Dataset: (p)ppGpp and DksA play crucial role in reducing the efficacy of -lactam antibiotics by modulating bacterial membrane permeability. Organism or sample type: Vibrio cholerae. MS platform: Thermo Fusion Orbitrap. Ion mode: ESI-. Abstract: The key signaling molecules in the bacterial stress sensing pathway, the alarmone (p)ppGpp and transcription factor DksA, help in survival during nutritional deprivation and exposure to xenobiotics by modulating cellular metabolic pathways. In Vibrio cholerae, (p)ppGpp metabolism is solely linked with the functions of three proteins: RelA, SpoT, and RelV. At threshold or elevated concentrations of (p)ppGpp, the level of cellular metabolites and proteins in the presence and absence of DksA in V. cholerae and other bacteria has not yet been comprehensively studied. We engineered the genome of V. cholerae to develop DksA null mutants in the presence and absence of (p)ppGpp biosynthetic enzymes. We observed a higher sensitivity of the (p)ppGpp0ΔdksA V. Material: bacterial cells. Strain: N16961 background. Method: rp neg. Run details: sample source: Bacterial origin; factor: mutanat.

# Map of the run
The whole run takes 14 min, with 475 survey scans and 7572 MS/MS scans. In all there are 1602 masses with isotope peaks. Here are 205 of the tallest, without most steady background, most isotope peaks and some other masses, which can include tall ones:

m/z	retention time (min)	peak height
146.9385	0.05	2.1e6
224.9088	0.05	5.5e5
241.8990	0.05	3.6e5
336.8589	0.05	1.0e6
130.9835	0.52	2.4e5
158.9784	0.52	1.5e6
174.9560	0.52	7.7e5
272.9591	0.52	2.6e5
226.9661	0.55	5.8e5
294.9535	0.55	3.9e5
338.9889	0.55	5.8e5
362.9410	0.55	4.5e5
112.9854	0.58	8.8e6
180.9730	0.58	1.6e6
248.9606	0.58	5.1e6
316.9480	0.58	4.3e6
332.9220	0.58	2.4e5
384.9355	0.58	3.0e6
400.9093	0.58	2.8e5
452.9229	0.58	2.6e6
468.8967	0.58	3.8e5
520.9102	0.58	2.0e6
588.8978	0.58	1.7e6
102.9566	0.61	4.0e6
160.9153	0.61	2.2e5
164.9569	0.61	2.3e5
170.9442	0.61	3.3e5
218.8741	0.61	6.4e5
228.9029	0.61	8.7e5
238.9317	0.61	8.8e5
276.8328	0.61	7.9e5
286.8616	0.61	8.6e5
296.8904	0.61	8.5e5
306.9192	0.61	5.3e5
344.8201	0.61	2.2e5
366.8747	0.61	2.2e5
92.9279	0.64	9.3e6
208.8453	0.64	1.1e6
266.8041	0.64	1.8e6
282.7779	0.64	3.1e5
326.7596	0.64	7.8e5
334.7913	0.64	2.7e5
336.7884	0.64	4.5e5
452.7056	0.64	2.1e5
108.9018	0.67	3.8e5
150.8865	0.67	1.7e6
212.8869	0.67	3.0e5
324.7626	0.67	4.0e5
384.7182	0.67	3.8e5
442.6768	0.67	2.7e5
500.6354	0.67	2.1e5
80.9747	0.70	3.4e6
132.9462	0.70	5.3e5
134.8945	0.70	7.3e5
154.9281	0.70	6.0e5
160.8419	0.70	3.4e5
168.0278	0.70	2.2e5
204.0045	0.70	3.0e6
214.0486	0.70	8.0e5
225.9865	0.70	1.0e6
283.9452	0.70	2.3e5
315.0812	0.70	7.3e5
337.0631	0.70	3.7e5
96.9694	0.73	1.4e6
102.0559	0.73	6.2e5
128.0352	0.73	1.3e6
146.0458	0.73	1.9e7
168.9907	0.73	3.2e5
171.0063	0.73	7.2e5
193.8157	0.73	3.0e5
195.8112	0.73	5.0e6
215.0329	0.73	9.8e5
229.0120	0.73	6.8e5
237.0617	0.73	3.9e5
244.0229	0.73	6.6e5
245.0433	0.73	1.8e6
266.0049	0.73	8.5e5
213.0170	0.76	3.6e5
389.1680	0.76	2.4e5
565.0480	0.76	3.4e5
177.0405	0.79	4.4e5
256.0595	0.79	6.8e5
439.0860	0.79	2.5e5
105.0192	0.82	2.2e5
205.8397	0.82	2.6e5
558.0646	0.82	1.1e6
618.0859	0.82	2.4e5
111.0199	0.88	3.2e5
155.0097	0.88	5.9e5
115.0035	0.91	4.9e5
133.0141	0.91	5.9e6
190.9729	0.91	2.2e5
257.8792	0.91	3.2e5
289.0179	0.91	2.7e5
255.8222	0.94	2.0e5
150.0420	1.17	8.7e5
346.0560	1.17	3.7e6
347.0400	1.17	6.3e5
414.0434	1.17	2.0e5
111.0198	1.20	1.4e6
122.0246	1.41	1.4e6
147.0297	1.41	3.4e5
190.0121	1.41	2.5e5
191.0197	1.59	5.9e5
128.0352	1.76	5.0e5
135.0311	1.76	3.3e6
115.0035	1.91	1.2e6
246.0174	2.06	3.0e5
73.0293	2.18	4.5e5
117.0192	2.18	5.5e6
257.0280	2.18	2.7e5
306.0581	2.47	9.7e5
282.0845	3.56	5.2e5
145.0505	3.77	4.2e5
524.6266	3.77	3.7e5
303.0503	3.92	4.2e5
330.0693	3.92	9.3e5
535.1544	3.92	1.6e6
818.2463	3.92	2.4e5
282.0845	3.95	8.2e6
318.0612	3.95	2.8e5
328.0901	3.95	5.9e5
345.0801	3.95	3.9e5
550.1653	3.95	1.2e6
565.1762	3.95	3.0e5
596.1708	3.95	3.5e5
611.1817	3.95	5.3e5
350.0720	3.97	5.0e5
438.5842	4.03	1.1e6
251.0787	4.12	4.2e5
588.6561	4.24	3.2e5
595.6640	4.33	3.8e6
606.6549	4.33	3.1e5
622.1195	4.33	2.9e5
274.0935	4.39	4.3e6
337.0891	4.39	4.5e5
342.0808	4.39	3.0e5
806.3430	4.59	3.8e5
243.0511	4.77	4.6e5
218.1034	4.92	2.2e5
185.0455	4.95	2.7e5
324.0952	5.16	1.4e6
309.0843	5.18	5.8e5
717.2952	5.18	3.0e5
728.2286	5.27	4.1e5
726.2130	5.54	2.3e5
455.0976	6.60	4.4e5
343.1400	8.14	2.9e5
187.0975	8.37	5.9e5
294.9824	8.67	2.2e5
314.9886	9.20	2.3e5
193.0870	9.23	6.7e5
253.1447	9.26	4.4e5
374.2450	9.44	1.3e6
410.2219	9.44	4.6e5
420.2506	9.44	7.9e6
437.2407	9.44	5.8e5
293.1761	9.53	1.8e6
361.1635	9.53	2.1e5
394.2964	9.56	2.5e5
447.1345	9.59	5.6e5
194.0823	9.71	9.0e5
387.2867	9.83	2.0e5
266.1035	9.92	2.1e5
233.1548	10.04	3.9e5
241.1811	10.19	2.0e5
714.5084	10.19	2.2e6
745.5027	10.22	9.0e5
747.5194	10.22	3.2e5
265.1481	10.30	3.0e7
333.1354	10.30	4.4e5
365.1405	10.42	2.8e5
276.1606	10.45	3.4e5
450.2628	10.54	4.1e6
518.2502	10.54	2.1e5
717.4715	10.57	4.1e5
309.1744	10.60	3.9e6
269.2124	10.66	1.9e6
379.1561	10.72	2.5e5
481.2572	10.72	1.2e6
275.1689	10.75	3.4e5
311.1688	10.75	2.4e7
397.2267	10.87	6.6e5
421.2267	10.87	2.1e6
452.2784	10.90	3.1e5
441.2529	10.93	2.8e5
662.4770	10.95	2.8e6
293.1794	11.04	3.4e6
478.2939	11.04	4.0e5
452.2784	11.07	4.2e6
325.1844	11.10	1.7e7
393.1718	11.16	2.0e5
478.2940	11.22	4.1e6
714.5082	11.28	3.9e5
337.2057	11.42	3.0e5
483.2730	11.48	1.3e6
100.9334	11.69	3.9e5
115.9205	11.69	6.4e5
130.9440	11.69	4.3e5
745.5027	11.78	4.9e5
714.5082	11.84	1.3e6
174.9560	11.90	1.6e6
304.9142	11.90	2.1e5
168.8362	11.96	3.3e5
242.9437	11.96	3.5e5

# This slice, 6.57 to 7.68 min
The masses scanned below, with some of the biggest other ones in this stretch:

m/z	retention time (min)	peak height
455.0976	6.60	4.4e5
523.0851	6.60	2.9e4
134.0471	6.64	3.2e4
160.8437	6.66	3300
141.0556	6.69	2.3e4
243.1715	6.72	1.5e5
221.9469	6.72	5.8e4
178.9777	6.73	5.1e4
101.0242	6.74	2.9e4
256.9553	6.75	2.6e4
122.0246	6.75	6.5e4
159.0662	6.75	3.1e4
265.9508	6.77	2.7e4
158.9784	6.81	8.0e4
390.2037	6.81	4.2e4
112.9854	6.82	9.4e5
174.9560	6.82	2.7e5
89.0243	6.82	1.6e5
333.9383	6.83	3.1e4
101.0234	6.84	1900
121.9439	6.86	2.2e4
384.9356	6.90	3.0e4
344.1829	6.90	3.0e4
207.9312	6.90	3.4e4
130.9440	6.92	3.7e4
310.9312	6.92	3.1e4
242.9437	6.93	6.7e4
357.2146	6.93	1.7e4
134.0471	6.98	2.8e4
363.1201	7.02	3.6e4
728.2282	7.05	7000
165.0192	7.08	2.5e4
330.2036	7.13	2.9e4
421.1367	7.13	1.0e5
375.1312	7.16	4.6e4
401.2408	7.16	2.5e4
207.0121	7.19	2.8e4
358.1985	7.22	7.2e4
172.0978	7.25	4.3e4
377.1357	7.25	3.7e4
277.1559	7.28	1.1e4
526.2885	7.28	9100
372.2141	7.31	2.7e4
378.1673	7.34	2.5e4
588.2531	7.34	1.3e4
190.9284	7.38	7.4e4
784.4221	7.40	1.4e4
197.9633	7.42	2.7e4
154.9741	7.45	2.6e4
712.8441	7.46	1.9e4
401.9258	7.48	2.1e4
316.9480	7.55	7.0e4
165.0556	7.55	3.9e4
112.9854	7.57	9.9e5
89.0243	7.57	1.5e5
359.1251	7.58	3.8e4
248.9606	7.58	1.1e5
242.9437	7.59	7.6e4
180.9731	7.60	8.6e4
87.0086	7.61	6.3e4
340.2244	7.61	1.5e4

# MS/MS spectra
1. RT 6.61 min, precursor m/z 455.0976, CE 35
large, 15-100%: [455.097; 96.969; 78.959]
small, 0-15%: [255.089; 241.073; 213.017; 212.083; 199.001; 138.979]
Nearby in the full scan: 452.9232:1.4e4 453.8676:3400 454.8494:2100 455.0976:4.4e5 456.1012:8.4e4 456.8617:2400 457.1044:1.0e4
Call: [M-H]-, C17H21N4O9P, Cc1cc2nc3c(O)nc(=O)nc-3n(CC(O)C(O)C(O)COP(=O)(O)O)c2cc1C, flavin mononucleotide [level 2]. Class: Nucleosides, nucleotides, and analogues > Flavin nucleotides.
Peak assignments:
- 78.959 = O3P- metaphosphate
- 96.969 = H2O4P- dihydrogen phosphate
- 138.979 = C2H4O5P-
- 199.001 = C4H8O7P- (*C(O)C(O)C(O)COP(=O)(O)O)
- 212.083 = C12H10N3O-
- 213.017 = C5H10O7P- (*CC(O)C(O)C(O)COP(=O)(O)O)
- 241.073 = C12H9N4O2- (*n1c2nc(=O)nc(O)c-2nc2cc(C)c(C)cc21)
- 255.089 = C13H11N4O2- (*Cn1c2nc(=O)nc(O)c-2nc2cc(C)c(C)cc21)
- 455.097 = C17H20N4O9P- (precursor)

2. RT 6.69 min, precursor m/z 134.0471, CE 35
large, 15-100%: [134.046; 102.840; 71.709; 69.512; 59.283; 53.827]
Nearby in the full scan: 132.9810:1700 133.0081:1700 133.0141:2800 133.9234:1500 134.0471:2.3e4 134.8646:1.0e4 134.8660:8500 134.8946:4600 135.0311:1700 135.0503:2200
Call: Tentative composition C5H4N5-. A better scan would help confirm this. Some main peaks are unassigned, so the spectrum may be mixed.

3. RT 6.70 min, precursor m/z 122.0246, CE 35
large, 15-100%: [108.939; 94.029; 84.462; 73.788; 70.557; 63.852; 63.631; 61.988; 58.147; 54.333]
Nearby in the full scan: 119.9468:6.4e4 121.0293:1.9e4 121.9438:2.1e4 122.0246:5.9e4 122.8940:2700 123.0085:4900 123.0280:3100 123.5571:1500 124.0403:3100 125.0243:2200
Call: Tentative composition C6H4NO2-. A better scan would help confirm this. Some main peaks are unassigned, so the spectrum may be mixed.

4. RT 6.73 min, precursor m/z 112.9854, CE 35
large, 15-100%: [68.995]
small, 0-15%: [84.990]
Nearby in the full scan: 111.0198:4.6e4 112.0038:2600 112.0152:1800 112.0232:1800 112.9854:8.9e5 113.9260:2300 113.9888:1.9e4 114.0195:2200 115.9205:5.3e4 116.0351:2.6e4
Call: [M-H]- of C2HF3O2, probably Trifluoroacetic acid, O=C(O)C(F)(F)F. Estimated probability 0.81.
Possible structures for C2HF3O2 [M-H]- (probability):
- Trifluoroacetic acid, O=C(O)C(F)(F)F, p=0.81
- other, p=0.19
Peak assignments:
- 68.995 = CF3-

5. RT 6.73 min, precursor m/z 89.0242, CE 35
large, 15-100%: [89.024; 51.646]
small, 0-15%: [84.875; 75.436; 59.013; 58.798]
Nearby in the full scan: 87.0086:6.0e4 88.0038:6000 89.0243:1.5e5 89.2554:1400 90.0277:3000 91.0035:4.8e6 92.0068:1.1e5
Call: Composition C3H5O3-; not identified further. Possibly formed in the source.

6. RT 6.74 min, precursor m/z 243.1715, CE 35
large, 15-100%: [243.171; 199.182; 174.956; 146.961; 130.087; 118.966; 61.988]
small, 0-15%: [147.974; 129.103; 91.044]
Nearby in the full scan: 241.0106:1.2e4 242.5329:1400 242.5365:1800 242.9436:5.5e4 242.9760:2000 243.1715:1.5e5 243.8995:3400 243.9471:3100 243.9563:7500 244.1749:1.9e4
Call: Tentative composition C12H23N2O3-. Some main peaks are unassigned, so the spectrum may be mixed.

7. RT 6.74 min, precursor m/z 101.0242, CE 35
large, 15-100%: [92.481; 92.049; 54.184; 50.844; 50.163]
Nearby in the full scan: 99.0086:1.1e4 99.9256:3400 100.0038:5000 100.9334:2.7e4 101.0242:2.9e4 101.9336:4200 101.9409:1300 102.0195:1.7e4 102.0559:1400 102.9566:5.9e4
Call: Composition C4H5O3-; not identified further. Possibly formed in the source. Some main peaks are unassigned, so the spectrum may be mixed.

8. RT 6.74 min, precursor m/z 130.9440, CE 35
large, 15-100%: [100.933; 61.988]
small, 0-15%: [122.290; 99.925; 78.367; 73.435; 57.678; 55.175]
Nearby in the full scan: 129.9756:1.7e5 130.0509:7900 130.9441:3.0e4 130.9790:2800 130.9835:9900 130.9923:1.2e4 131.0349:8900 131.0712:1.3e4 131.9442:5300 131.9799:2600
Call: Reads as inorganic or metal-containing ion. Estimated probability 0.80. The spectrum may be mixed.

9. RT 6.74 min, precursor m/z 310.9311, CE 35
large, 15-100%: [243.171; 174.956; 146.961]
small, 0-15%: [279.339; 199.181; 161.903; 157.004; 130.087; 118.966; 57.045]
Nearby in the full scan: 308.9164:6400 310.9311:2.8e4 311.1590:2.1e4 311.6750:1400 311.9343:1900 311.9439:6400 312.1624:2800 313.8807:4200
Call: Reads as inorganic or metal-containing ion. Estimated probability 0.80.

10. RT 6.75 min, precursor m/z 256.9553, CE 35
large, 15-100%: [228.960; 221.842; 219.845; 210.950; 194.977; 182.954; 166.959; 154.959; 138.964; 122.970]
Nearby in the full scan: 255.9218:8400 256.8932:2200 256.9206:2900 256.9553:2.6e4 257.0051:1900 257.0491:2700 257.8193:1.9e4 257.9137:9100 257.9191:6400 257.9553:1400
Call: Reads as inorganic or metal-containing ion. Estimated probability 0.80.

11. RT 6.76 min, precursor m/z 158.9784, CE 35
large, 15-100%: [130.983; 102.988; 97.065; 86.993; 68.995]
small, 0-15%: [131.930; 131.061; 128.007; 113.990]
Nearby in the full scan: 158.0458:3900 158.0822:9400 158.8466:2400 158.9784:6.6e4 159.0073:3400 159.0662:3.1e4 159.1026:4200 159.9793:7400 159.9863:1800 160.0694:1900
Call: Losses from the precursor: CO to 130.983.

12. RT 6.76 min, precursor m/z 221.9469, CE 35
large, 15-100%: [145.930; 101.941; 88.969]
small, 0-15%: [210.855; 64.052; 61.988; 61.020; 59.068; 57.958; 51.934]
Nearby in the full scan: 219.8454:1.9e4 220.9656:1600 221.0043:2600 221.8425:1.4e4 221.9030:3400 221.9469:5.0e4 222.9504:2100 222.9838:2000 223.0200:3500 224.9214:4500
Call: Reads as metal adduct ion. Estimated probability 0.60.

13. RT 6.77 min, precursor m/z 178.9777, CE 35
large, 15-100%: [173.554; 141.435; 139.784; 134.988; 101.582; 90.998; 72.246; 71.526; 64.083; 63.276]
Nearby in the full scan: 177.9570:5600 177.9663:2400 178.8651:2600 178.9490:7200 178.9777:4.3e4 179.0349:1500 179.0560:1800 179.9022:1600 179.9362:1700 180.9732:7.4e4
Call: Reads as inorganic or metal-containing ion. A better scan would help confirm this. Estimated probability 0.78.

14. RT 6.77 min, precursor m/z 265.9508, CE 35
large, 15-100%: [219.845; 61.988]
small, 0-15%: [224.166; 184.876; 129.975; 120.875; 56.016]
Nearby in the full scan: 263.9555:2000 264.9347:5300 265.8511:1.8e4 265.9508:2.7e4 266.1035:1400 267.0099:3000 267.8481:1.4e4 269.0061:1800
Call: Reads as salt cluster ion (C3H3NO9Na3-). Estimated probability 0.97.

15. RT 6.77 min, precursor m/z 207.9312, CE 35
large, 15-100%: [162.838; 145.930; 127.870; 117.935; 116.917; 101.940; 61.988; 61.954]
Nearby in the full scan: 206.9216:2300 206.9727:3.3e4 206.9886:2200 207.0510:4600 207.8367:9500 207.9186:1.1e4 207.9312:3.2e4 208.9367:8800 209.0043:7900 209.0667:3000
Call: Reads as inorganic or metal-containing ion. Estimated probability 0.80.

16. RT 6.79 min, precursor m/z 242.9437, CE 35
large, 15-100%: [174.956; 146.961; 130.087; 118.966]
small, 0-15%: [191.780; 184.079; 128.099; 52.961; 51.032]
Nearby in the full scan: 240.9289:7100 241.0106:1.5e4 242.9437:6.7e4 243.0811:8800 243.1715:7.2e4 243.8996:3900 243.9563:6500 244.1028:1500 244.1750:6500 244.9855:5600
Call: Reads as inorganic or metal-containing ion. A better scan would help confirm this. Estimated probability 0.78. The spectrum may be mixed.

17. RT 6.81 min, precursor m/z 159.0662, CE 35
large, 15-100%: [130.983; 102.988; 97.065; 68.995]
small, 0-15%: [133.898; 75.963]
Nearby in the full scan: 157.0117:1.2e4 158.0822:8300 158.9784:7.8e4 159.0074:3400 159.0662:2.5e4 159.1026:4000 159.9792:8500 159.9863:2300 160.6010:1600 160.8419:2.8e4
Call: Tentative composition C7H11O4-. The call may need more than this one scan. Some main peaks are unassigned, so the spectrum may be mixed. The spectrum may be mixed.

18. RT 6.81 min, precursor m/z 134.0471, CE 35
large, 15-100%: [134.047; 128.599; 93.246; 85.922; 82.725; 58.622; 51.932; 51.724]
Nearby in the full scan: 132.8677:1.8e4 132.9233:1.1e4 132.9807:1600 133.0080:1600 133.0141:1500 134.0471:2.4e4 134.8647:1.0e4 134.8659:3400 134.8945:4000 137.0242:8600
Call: Tentative composition C5H4N5-. A better scan would help confirm this. Some main peaks are unassigned, so the spectrum may be mixed.

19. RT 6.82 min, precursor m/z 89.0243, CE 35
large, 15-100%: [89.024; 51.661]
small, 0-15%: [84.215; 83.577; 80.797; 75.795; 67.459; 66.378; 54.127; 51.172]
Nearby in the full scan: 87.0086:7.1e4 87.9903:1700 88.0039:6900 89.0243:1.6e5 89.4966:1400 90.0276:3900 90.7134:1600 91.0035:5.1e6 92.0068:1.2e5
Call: Composition C3H5O3-; not identified further. A better scan would help confirm this.

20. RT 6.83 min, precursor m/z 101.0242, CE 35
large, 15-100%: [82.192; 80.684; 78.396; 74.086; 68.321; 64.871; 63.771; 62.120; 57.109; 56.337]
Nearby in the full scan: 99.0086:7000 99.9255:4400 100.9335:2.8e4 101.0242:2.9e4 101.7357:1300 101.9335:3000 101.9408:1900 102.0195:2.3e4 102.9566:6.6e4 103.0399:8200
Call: Tentative composition C4H5O3-. Possibly formed in the source. Some main peaks are unassigned, so the spectrum may be mixed. The spectrum may be mixed.

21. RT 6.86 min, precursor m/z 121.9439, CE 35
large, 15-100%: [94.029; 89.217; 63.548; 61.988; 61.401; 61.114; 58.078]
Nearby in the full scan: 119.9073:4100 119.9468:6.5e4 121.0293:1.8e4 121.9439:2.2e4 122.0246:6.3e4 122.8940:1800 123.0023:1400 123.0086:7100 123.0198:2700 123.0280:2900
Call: Reads as inorganic or metal-containing ion. A better scan would help confirm this. Estimated probability 0.78. The spectrum may be mixed.

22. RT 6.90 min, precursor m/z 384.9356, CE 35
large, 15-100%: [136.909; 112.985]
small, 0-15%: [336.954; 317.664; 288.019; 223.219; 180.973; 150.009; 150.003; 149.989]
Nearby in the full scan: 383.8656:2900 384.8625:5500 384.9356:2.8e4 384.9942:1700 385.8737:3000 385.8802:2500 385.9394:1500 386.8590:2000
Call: Reads as inorganic or metal-containing ion. Estimated probability 0.80.

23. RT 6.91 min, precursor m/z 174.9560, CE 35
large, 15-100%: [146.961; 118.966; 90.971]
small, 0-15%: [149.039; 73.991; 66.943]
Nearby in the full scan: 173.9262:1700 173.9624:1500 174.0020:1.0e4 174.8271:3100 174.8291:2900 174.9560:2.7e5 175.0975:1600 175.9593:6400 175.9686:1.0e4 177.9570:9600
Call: Reads as calcium adduct ion (CaC3H3O6-). Estimated probability 0.89.

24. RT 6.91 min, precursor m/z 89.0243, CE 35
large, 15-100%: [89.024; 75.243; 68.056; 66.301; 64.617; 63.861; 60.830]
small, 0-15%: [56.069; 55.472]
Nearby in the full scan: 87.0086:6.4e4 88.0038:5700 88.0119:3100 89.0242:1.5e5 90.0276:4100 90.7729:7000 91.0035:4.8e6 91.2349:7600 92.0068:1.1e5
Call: Composition C3H5O3-; not identified further. A better scan would help confirm this. Some main peaks are unassigned, so the spectrum may be mixed.

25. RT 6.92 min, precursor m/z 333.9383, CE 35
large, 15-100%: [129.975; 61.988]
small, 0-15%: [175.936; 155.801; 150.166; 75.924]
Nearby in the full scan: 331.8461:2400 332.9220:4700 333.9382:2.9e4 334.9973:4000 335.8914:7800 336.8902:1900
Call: Reads as salt cluster ion (C4NO7F6Na2-). A better scan would help confirm this. Estimated probability 0.95.

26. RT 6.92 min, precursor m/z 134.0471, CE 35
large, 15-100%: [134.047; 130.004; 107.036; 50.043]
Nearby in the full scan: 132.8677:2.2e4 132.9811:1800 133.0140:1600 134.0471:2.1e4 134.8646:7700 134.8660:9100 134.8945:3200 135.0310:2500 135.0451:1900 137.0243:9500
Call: Tentative composition C5H4N5-.

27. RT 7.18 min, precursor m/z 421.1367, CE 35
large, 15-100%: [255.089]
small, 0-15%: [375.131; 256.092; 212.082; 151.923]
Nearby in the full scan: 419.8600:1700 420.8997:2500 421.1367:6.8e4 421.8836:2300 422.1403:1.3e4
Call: Composition C18H21N4O8-; not identified further. Estimated probability 1.00. Class: Pteridines and derivatives.
Peak assignments:
- 212.082 = C12H10N3O-
- 255.089 = C13H11N4O2-

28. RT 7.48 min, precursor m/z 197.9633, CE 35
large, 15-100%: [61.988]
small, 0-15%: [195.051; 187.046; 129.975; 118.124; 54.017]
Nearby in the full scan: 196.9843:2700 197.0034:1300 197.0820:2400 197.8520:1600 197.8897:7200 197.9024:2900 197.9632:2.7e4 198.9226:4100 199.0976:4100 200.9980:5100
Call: Reads as salt cluster ion (C2H2NO7Na2-). A better scan would help confirm this. Estimated probability 0.94.

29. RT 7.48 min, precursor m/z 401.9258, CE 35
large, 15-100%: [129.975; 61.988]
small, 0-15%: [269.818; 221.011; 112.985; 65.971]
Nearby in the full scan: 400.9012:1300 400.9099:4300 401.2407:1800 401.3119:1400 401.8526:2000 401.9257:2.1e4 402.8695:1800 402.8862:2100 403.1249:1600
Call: Reads as salt cluster ion (C5H5NO13Na5-). Estimated probability 0.97.

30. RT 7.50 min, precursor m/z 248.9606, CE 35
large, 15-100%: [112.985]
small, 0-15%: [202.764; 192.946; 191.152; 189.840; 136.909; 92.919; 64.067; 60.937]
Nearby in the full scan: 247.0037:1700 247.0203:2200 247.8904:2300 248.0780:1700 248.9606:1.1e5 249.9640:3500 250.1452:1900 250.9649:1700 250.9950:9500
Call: Reads as inorganic or metal-containing ion. A better scan would help confirm this. Estimated probability 0.78.

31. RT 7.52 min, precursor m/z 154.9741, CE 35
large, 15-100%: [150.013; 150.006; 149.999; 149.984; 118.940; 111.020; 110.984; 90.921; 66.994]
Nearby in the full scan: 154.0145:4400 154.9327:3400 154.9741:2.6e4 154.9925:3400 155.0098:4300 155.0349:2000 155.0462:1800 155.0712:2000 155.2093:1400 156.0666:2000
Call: Losses from the precursor: CO2 to 110.984.

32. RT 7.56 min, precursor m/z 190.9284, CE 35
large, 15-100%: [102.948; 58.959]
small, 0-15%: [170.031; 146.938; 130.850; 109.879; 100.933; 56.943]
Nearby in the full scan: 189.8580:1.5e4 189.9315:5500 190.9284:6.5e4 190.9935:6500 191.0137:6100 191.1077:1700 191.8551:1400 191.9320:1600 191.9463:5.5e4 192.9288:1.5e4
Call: Reads as inorganic or metal-containing ion. Estimated probability 0.80.

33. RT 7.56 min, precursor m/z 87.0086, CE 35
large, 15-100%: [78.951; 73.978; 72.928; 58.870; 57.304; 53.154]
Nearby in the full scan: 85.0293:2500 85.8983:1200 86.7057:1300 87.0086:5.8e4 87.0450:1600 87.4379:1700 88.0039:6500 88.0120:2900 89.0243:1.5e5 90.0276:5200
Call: Composition C3H3O3-; not identified further. Possibly formed in the source. Some main peaks are unassigned, so the spectrum may be mixed.

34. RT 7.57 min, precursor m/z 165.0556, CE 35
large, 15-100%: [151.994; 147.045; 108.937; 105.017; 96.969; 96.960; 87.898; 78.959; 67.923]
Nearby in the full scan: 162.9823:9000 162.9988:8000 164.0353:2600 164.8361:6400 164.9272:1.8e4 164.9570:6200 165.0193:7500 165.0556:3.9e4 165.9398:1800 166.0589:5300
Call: Composition C9H9O3-; not identified further. Some main peaks are unassigned, so the spectrum may be mixed.

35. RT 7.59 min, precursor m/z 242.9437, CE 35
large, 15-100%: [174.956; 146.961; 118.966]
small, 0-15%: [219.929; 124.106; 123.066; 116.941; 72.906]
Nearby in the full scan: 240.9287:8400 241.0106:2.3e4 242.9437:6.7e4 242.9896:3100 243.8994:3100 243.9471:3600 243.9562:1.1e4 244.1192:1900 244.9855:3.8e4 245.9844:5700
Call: Reads as inorganic or metal-containing ion. A better scan would help confirm this. Estimated probability 0.78.

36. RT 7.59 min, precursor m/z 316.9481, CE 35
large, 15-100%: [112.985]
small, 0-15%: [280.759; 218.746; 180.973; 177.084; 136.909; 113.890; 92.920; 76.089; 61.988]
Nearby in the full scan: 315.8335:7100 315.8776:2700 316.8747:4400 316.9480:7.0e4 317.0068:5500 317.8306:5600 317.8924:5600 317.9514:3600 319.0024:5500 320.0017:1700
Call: Reads as inorganic or metal-containing ion. Estimated probability 0.80.

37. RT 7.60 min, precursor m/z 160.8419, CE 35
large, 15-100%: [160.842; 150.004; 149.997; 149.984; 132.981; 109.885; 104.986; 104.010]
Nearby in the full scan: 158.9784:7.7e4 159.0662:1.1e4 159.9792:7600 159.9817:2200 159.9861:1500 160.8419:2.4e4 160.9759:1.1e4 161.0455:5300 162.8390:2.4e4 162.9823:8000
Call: Reads as inorganic or metal-containing ion. A better scan would help confirm this. Estimated probability 0.78.

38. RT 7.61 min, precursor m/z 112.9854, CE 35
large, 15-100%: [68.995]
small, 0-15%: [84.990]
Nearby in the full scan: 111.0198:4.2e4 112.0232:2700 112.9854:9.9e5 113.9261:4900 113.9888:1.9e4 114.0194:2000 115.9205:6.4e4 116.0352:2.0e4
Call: [M-H]- of C2HF3O2, probably Trifluoroacetic acid, O=C(O)C(F)(F)F. Estimated probability 0.81. Class: Carboxylic acids and derivatives.
Possible structures for C2HF3O2 [M-H]- (probability):
- Trifluoroacetic acid, O=C(O)C(F)(F)F, p=0.81
- other, p=0.19
Peak assignments:
- 68.995 = CF3-

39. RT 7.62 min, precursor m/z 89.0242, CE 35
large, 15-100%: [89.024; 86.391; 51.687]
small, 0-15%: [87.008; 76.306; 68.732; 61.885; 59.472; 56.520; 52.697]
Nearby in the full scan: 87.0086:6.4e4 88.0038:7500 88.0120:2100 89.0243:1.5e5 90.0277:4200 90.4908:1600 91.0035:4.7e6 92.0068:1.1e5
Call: Tentative composition C3H5O3-. Possibly formed in the source. Some main peaks are unassigned, so the spectrum may be mixed.

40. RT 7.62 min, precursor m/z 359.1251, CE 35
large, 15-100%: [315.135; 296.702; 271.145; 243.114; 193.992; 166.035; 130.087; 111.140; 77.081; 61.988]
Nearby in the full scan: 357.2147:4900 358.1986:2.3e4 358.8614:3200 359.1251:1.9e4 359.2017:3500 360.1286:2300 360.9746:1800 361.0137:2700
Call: Precursor ion composition C18H19N2O6-; no structure assigned.
Peak assignments:
- 130.087 = C6H12NO2-
- 166.035 = C4H8NO6-
- 243.114 = C14H15N2O2-
- 271.145 = C16H19N2O2-
- 315.135 = C17H19N2O4-

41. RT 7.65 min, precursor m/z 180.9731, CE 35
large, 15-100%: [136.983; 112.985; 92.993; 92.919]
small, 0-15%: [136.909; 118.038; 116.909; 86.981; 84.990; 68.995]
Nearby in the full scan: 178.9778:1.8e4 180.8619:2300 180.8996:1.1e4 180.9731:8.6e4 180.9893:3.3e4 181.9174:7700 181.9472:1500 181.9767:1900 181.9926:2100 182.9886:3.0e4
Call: [M-H+HCOONa]- of C2HF3O2, probably Trifluoroacetic acid, O=C(O)C(F)(F)F. This ion alone may not settle the call. Estimated probability 0.75.
Peak assignments:
- 68.995 = CF3-
- 84.990 = CF3O-
- 112.985 = C2F3O2-
- 136.983 = C2HF3NaO2-

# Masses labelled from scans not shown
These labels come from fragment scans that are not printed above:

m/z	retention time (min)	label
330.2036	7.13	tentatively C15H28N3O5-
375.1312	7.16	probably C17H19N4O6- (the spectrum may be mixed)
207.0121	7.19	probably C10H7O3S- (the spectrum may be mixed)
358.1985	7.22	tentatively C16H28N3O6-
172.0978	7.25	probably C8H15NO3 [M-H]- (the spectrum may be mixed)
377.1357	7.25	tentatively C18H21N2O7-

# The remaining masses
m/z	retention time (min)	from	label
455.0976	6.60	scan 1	putatively flavin mononucleotide, C17H21N4O9P [M-H]-
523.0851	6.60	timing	probably [M-H+HCOONa]- of the molecule that gives 455.0976 (putatively flavin mononucleotide)
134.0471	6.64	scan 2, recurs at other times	tentatively C5H4N5- (the spectrum may be mixed) (perhaps background, or a peak's tail)
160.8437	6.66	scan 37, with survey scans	probably an isotope peak of 158.8466
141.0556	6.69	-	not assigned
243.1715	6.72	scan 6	tentatively C12H23N2O3- (the spectrum may be mixed)
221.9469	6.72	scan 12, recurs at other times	probably a metal adduct ion (perhaps background, or a peak's tail)
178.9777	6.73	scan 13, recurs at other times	probably an inorganic or metal-containing ion (perhaps background, or a peak's tail)
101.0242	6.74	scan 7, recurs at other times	probably C4H5O3- (the spectrum may be mixed) (perhaps background, or a peak's tail)
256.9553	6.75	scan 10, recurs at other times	probably an inorganic or metal-containing ion (perhaps background, or a peak's tail)
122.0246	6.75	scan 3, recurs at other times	tentatively C6H4NO2- (the spectrum may be mixed) (perhaps background, or a peak's tail)
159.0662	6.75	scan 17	tentatively C7H11O4- (the spectrum may be mixed)
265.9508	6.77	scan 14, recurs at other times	probably a salt cluster ion (perhaps background, or a peak's tail)
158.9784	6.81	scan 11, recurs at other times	not assigned (perhaps background, or a peak's tail)
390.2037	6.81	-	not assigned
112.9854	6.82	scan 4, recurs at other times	likely Trifluoroacetic acid, C2HF3O2 [M-H]-, usually a lab contaminant (perhaps background, or a peak's tail)
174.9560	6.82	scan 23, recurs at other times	probably a calcium adduct ion (perhaps background, or a peak's tail)
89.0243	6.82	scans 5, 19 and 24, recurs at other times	probably C3H5O3- (perhaps background, or a peak's tail)
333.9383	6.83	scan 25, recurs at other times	probably a salt cluster ion (perhaps background, or a peak's tail)
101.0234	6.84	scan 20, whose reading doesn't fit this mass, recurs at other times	not assigned (perhaps background, or a peak's tail)
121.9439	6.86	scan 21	probably an inorganic or metal-containing ion
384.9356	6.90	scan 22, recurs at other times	probably an inorganic or metal-containing ion (perhaps background, or a peak's tail)
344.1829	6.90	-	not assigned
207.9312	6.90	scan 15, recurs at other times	probably an inorganic or metal-containing ion (perhaps background, or a peak's tail)
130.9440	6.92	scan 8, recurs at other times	probably an inorganic or metal-containing ion (perhaps background, or a peak's tail)
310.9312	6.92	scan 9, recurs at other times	probably an inorganic or metal-containing ion (perhaps background, or a peak's tail)
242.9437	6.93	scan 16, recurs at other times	probably an inorganic or metal-containing ion (perhaps background, or a peak's tail)
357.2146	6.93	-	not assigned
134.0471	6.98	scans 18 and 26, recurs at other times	tentatively C5H4N5- (the spectrum may be mixed) (perhaps background, or a peak's tail)
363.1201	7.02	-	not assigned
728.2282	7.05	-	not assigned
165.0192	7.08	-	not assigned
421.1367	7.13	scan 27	C18H21N4O8-
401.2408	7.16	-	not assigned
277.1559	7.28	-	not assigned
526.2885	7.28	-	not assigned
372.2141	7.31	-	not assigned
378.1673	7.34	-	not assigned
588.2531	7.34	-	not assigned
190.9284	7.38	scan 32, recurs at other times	probably an inorganic or metal-containing ion (perhaps background, or a peak's tail)
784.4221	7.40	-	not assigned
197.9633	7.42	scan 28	probably a salt cluster ion
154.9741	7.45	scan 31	not assigned
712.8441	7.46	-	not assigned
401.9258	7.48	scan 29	probably a salt cluster ion
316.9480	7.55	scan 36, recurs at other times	probably an inorganic or metal-containing ion (perhaps background, or a peak's tail)
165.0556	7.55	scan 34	probably C9H9O3- (the spectrum may be mixed)
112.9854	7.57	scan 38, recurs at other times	likely Trifluoroacetic acid, C2HF3O2 [M-H]-, usually a lab contaminant (perhaps background, or a peak's tail)
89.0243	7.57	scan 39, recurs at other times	tentatively C3H5O3- (the spectrum may be mixed) (perhaps background, or a peak's tail)
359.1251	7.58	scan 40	C18H19N2O6-
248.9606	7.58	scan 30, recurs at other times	probably an inorganic or metal-containing ion (perhaps background, or a peak's tail)
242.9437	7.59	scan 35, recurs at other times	probably an inorganic or metal-containing ion (perhaps background, or a peak's tail)
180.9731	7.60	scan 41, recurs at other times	likely Trifluoroacetic acid, C2HF3O2 [M-H+HCOONa]-, usually a lab contaminant (perhaps background, or a peak's tail)
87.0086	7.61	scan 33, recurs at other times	probably C3H3O3- (the spectrum may be mixed) (perhaps background, or a peak's tail)
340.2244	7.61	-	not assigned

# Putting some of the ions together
- At 6.60 min, 2 masses probably come from one molecule, putatively flavin mononucleotide (C17H21N4O9P): 455.0976 [M-H]- and 523.0851 [M-H+HCOONa]-.